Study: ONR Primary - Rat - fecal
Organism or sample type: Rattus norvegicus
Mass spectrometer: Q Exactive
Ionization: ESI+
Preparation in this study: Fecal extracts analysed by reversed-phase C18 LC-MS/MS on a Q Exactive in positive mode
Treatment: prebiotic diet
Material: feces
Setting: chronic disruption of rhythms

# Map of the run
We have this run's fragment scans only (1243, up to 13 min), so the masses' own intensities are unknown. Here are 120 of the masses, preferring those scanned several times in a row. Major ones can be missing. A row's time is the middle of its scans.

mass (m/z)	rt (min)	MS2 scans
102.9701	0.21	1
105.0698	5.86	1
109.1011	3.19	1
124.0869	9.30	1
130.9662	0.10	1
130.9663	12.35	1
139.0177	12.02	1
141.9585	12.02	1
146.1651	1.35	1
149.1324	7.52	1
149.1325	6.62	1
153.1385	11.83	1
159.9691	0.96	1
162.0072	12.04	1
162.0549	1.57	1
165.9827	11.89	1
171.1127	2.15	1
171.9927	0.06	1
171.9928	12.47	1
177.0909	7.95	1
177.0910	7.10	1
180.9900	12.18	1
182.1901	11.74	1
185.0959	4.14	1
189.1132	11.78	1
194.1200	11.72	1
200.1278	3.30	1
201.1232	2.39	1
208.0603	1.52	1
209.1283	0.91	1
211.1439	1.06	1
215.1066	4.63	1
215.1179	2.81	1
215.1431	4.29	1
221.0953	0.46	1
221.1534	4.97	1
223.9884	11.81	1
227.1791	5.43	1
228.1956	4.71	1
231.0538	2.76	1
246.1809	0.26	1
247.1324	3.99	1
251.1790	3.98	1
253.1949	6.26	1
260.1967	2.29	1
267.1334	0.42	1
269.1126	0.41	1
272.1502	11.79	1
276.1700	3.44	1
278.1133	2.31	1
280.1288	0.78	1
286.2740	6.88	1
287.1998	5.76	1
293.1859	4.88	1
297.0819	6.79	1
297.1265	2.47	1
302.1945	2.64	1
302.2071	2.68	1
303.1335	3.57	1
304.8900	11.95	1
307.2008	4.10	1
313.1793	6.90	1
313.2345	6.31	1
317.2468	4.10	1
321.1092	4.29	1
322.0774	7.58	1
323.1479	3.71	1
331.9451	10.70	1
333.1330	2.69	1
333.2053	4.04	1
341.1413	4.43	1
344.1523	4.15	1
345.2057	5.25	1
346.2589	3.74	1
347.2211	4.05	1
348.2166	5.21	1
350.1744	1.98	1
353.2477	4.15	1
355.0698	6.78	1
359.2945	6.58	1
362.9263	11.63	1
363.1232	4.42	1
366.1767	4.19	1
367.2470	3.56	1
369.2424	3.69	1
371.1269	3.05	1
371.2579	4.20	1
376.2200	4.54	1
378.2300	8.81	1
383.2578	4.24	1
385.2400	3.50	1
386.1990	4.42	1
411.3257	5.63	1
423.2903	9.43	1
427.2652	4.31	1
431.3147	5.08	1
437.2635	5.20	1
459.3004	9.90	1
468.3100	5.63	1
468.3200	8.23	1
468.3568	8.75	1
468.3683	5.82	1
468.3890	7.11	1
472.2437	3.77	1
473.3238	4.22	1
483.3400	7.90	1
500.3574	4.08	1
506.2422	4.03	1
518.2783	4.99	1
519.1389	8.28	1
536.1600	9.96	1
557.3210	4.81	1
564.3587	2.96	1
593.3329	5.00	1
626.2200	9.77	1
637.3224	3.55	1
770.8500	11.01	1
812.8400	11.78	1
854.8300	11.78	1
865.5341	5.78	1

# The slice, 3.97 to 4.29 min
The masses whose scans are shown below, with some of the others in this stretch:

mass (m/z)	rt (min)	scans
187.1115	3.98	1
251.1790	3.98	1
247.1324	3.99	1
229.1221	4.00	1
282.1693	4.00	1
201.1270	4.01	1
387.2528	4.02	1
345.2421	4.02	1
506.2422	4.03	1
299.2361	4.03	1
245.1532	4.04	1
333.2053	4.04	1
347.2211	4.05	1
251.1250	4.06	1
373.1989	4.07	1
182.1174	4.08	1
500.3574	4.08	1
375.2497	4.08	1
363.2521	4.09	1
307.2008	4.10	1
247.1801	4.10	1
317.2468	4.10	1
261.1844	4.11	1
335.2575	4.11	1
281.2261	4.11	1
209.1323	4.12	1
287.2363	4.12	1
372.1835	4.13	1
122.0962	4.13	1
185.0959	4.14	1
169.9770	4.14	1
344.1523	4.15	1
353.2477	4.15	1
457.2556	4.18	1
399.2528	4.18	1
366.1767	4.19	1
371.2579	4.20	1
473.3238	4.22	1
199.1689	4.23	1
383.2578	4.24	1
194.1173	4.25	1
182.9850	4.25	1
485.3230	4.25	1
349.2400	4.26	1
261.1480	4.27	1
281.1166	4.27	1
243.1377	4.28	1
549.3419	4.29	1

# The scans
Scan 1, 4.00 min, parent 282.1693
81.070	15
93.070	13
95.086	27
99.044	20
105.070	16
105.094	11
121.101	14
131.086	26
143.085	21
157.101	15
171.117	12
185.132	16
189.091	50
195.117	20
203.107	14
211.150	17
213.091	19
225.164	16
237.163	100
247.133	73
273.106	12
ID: Ion C15H24NO4+, likely [M+NH4]+ of C15H20O4; structure open.
Annotated peaks:
- 247.133 C15H19O3+
- 203.107 C13H15O2+
- 189.091 C12H13O2+
- 185.132 C14H17+
- 171.117 C13H15+
- 157.101 C12H13+
- 143.085 C11H11+
- 131.086 C10H11+
- 121.101 C9H13+
- 105.070 C8H9+
- 99.044 C5H7O2+
- 95.086 C7H11+
- 93.070 C7H9+
- 81.070 C6H9+

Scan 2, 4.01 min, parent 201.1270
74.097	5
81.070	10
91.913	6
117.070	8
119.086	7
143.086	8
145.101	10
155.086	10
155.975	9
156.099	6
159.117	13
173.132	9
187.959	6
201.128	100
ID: Best ion formula, uncertain: C14H17O+.
Annotated peaks:
- 201.128 precursor
- 173.132 C13H17+
- 159.117 C12H15+
- 155.086 C12H11+
- 145.101 C11H13+
- 143.086 C11H11+
- 119.086 C9H11+
- 117.070 C9H9+
- 81.070 C6H9+
Candidates for C14H16O [M+H]+, with the chance of each:
- 4,4-dimethyl-3,3a-dihydro-2H-cyclopenta[i]inden-1-one, CC1(C)C=C2C=CC=CC23C(=O)CCC13: 0.11
- tricyclo[7.4.1.01,5]tetradeca-6,10,12-trien-14-one, O=C1C2C=CC=CC13CCCC3C=CC2: 0.11
- 3,3-dimethyl-2,5,6,7-tetrahydro-s-indacen-1-one, CC1(C)CC(=O)c2cc3c(cc21)CCC3: 0.08
- other: 0.70

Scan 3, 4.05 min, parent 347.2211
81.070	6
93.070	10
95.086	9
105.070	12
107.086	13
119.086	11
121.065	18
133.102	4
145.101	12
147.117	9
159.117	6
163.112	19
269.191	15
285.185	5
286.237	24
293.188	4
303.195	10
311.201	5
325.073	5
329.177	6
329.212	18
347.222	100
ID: Ion C21H31O4+, likely [M+H]+ of C21H30O4; structure open.
Annotated peaks:
- 347.222 precursor
- 329.212 C21H29O3+
- 311.201 C21H27O2+
- 303.195 C19H27O3+
- 285.185 C19H25O2+
- 269.191 C19H25O+
- 163.112 C11H15O+
- 159.117 C12H15+
- 147.117 C11H15+
- 145.101 C11H13+
- 133.102 C10H13+
- 121.065 C8H9O+
- 119.086 C9H11+
- 107.086 C8H11+
- 105.070 C8H9+
- 95.086 C7H11+
- 93.070 C7H9+
- 81.070 C6H9+

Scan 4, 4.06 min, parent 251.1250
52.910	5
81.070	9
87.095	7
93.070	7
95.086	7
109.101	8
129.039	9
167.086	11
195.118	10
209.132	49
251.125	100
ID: The ion is C12H20NaO4+. This ion alone may not settle the call.

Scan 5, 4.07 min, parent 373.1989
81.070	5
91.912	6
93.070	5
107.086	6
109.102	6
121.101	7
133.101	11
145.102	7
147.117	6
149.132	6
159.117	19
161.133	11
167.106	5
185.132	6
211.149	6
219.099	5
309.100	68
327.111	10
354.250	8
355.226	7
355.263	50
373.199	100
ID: The ion is C20H30NaO5+. This scan alone may not settle the call.

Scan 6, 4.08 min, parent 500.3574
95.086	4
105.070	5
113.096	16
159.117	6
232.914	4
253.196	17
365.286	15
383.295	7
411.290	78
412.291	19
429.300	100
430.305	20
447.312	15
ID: [M+NH4]+ of C27H46O7; a weak lead is CC(CCC(=O)C(O)C(O)CO)C1CCC2C3C(O)CC4CC(O)CCC4(C)C3CC(O)C12C or something close to it. Class: Steroids and steroid derivatives.
Annotated peaks:
- 447.312 C27H43O5+
- 429.300 C27H41O4+
- 411.290 C27H39O3+
- 383.295 C26H39O2+
- 159.117 C12H15+
- 113.096 C7H13O+
- 105.070 C8H9+
- 95.086 C7H11+

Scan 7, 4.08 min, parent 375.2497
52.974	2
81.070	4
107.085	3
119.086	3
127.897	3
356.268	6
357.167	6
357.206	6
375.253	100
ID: Best ion formula, uncertain: C21H36NaO4+. This scan alone may not settle the call.

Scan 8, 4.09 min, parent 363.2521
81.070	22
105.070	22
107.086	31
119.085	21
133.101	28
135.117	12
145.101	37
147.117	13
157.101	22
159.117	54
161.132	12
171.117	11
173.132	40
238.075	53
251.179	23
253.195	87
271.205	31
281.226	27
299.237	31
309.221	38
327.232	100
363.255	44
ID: Ion C22H35O4+, likely [M+H]+ of C22H34O4; structure open. Class: Steroids and steroid derivatives.
Annotated peaks:
- 363.255 precursor
- 327.232 C22H31O2+
- 309.221 C22H29O+
- 299.237 C21H31O+
- 281.226 C21H29+
- 271.205 C19H27O+
- 253.195 C19H25+
- 251.179 C19H23+
- 173.132 C13H17+
- 171.117 C13H15+
- 161.132 C12H17+
- 159.117 C12H15+
- 157.101 C12H13+
- 147.117 C11H15+
- 145.101 C11H13+
- 135.117 C10H15+
- 133.101 C10H13+
- 119.085 C9H11+
- 107.086 C8H11+
- 105.070 C8H9+
- 81.070 C6H9+
Candidates, with the chance of each:
- Dinorhyocholic acid, CC(C(=O)O)C1CCC2C3C(O)C(O)C4CC(O)CCC4(C)C3CCC12C as [M+H-H2O]+: 0.12
- CC1C(=O)OC2CC3C4CCC5CC(O)C(O)CC5(C)C4CCC3(C)C21 as [M+H]+: 0.09
- CC(C(=O)O)C1CCC2C3CCC4CC(O)CCC4(C)C3C(=O)CC12C as [M+H]+: 0.08
- Dinoravicholic acid, CC(C(=O)O)C1C(O)CC2C3C(O)CC4CC(O)CCC4(C)C3CCC21C as [M+H-H2O]+: 0.07
- other: 0.64

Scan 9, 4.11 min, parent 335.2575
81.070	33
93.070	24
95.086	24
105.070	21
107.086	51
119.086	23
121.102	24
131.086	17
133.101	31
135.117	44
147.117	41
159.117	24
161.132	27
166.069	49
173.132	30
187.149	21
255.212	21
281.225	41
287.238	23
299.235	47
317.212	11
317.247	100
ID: [M+H]+ of C21H34O3; a weak lead is 11-Keto-pregnanediol, CC(O)C1CCC2C3CCC4CC(O)CCC4(C)C3C(=O)CC12C or something close to it. Class: Steroids and steroid derivatives.
Annotated peaks:
- 317.247 C21H33O2+
- 287.238 C20H31O+
- 281.225 C21H29+
- 255.212 C19H27+
- 187.149 C14H19+
- 173.132 C13H17+
- 161.132 C12H17+
- 159.117 C12H15+
- 147.117 C11H15+
- 135.117 C10H15+
- 133.101 C10H13+
- 131.086 C10H11+
- 121.102 C9H13+
- 119.086 C9H11+
- 107.086 C8H11+
- 105.070 C8H9+
- 95.086 C7H11+
- 93.070 C7H9+
- 81.070 C6H9+
Candidates for C21H34O3 [M+H]+, with the chance of each:
- 11-Keto-pregnanediol, CC(O)C1CCC2C3CCC4CC(O)CCC4(C)C3C(=O)CC12C: 0.11
- other: 0.89

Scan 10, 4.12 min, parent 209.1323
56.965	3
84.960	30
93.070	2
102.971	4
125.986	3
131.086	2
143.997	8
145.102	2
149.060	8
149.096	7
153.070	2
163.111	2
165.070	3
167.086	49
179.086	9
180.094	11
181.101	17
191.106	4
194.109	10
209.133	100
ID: Best ion formula, uncertain: C16H17+.
Annotated peaks:
- 209.133 precursor
- 194.109 C15H14+•
- 181.101 C14H13+
- 180.094 C14H12+•
- 179.086 C14H11+
- 167.086 C13H11+
- 165.070 C13H9+
- 153.070 C12H9+
- 145.102 C11H13+
- 131.086 C10H11+
- 93.070 C7H9+

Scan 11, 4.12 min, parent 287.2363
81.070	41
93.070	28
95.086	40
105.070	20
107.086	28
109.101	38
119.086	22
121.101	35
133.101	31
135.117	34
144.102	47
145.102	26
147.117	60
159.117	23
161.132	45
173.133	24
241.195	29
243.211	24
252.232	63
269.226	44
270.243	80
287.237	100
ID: The ion is C20H31O+.
Annotated peaks:
- 287.237 precursor
- 269.226 C20H29+
- 243.211 C18H27+
- 241.195 C18H25+
- 173.133 C13H17+
- 161.132 C12H17+
- 159.117 C12H15+
- 147.117 C11H15+
- 145.102 C11H13+
- 135.117 C10H15+
- 133.101 C10H13+
- 121.101 C9H13+
- 119.086 C9H11+
- 109.101 C8H13+
- 107.086 C8H11+
- 105.070 C8H9+
- 95.086 C7H11+
- 93.070 C7H9+
- 81.070 C6H9+
Candidates for C20H32O2 [M+H-H2O]+, with the chance of each:
- CC12CCC3C(CCC4CC(CO)CCC43C)C1CCC2=O: 0.07
- CC12CCC3C(CCC4CC(O)CCC43C)C1CCC2C=O: 0.03
- O=C(O)CCCCCCCC1CCC2C3CCC=CC3C2C1: 0.03
- other: 0.87

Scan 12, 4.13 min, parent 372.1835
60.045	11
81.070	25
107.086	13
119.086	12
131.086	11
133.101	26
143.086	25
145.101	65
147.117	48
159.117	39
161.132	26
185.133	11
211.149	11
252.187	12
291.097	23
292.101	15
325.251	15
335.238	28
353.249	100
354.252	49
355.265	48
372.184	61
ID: Small ions: 161.132 C12H17+, 159.117 C12H15+, 147.117 C11H15+, 145.101 C11H13+, 143.086 C11H11+, 133.101 C10H13+, 131.086 C10H11+, 119.086 C9H11+, 107.086 C8H11+, 81.070 C6H9+, 60.045 C2H6NO+. No confident formula. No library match.

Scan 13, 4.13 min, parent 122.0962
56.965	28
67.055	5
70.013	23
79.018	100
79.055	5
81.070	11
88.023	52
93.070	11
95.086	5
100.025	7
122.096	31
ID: The ion is C8H12N+. Some main peaks are unassigned, so the spectrum may be mixed.

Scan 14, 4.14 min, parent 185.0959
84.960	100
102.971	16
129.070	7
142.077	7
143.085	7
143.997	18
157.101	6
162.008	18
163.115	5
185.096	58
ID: Best ion formula, uncertain: C13H13O+. May be an in-source fragment. Some main peaks are unassigned, so the spectrum may be mixed.

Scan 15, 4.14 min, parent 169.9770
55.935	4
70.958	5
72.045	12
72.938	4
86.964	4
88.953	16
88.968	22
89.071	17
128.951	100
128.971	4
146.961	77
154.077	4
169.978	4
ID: Likely inorganic or metal-containing ion.

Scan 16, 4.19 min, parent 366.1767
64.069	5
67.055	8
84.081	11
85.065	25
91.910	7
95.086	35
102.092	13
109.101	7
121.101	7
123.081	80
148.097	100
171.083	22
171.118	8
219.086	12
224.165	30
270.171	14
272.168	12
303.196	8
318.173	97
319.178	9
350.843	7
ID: Mass differences fit CH4S to 318.173. Small ions: 148.097 C6H14NO3+, 123.081 C8H11O+, 121.101 C9H13+, 109.101 C8H13+, 102.092 C5H12NO+, 95.086 C7H11+, 85.065 C5H9O+, 84.081 C5H10N+, 67.055 C5H7+. Tentative formulas, best first: C16H32NO4S2+, score 0.11. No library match.

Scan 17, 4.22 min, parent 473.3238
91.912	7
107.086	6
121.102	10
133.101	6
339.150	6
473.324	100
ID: Best ion formula, uncertain: C29H45O5+. This scan alone may not settle the call.
Annotated peaks:
- 473.324 precursor
- 133.101 C10H13+
- 121.102 C9H13+
- 107.086 C8H11+

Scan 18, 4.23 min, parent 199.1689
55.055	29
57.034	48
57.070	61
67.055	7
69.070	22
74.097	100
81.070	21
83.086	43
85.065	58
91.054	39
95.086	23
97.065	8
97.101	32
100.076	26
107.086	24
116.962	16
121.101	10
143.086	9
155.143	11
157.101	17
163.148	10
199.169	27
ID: Ion C12H23O2+, likely [M+H]+ of C12H22O2; structure open.
Annotated peaks:
- 199.169 precursor
- 163.148 C12H19+
- 155.143 C10H19O+
- 121.101 C9H13+
- 107.086 C8H11+
- 97.101 C7H13+
- 97.065 C6H9O+
- 95.086 C7H11+
- 91.054 C7H7+
- 85.065 C5H9O+
- 83.086 C6H11+
- 81.070 C6H9+
- 69.070 C5H9+
- 67.055 C5H7+
- 57.070 C4H9+
- 57.034 C3H5O+
- 55.055 C4H7+

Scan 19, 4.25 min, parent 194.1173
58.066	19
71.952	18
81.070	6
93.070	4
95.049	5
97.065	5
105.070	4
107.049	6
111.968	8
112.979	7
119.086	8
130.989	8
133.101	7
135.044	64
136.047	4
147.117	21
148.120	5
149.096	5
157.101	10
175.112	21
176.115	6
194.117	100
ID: Ion C11H16NO2+, likely [M+H]+ of C11H15NO2; structure open.
Annotated peaks:
- 194.117 precursor
- 149.096 C10H13O+
- 135.044 C8H7O2+
- 133.101 C10H13+
- 119.086 C9H11+
- 107.049 C7H7O+
- 105.070 C8H9+
- 97.065 C6H9O+
- 95.049 C6H7O+
- 93.070 C7H9+
- 81.070 C6H9+
- 58.066 C3H8N+

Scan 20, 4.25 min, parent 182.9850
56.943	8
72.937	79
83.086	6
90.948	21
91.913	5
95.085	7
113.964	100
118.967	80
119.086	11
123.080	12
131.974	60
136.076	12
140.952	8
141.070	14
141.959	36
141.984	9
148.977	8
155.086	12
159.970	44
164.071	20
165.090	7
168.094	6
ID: Likely inorganic or metal-containing ion.

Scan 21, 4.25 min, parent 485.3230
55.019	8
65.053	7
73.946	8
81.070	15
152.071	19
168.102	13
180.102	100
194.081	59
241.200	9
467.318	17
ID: Small ions: 168.102 C9H14NO2+, 152.071 C8H10NO2+, 81.070 C6H9+. Tentative formulas, best first: C25H45N2O7+, score 0.12. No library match.

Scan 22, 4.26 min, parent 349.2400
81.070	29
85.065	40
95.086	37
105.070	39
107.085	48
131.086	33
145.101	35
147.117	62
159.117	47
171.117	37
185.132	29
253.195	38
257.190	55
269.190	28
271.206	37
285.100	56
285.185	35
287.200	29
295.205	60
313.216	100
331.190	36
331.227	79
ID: Small ions: 171.117 C13H15+, 159.117 C12H15+, 147.117 C11H15+, 145.101 C11H13+, 131.086 C10H11+, 107.085 C8H11+, 105.070 C8H9+, 95.086 C7H11+, 85.065 C5H9O+, 81.070 C6H9+. No confident formula. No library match.

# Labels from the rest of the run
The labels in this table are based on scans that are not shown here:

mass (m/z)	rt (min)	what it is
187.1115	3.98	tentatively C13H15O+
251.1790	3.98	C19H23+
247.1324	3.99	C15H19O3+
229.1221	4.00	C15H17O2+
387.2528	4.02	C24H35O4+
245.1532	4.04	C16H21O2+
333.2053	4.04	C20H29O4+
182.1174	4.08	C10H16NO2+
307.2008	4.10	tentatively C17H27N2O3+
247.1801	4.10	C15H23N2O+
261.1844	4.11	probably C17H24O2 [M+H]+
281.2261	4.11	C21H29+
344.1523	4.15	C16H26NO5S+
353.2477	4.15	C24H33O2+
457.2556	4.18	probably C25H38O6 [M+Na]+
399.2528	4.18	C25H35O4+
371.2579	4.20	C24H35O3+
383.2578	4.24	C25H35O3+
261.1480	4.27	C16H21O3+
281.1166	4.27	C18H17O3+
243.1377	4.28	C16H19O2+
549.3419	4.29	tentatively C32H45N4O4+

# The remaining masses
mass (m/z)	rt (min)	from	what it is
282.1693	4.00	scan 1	probably C15H20O4 [M+NH4]+
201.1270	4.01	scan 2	tentatively C14H17O+
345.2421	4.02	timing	probably [M+H-H2O]+ of the molecule that gives 363.2521 (C22H34O4)
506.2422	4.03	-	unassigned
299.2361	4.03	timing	probably [M+H-2H2O]+ of the molecule that gives 335.2575 (tentatively 11-Keto-pregnanediol or an isomer)
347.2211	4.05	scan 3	probably C21H30O4 [M+H]+
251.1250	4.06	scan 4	probably C12H20NaO4+
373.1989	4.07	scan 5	probably C20H30NaO5+
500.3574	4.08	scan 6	tentatively CC(CCC(=O)C(O)C(O)CO)C1CCC2C3C(O)CC4CC(O)CCC4(C)C3CC(O)C12C or an isomer, C27H46O7 [M+NH4]+
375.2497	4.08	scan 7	tentatively C21H36NaO4+
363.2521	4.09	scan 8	probably C22H34O4 [M+H]+
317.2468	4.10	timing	probably [M+H-H2O]+ of the molecule that gives 335.2575 (tentatively 11-Keto-pregnanediol or an isomer)
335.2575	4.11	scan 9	tentatively 11-Keto-pregnanediol or an isomer, C21H34O3 [M+H]+
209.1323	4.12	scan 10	tentatively C16H17+
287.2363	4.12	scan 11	C20H31O+
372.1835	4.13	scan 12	unassigned
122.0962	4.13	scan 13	probably C8H12N+ (the spectrum may be mixed)
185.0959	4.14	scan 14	tentatively C13H13O+ (the spectrum may be mixed)
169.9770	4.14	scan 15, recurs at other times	probably an inorganic or metal-containing ion (perhaps background, or a peak's tail)
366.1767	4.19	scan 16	unassigned
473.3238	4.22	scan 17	tentatively C29H45O5+
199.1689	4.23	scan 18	probably C12H22O2 [M+H]+
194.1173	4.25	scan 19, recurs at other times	probably C11H15NO2 [M+H]+ (perhaps background, or a peak's tail)
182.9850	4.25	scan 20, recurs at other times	probably an inorganic or metal-containing ion (perhaps background, or a peak's tail)
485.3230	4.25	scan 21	unassigned
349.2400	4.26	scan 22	unassigned

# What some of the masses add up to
- At 4.09 min, 2 masses probably come from one molecule, C22H34O4: 363.2521 [M+H]+ and 345.2421 [M+H-H2O]+.
- At 4.11 min, 3 masses probably come from one molecule, tentatively 11-Keto-pregnanediol or an isomer (C21H34O3): 335.2575 [M+H]+, 317.2468 [M+H-H2O]+ and 299.2361 [M+H-2H2O]+.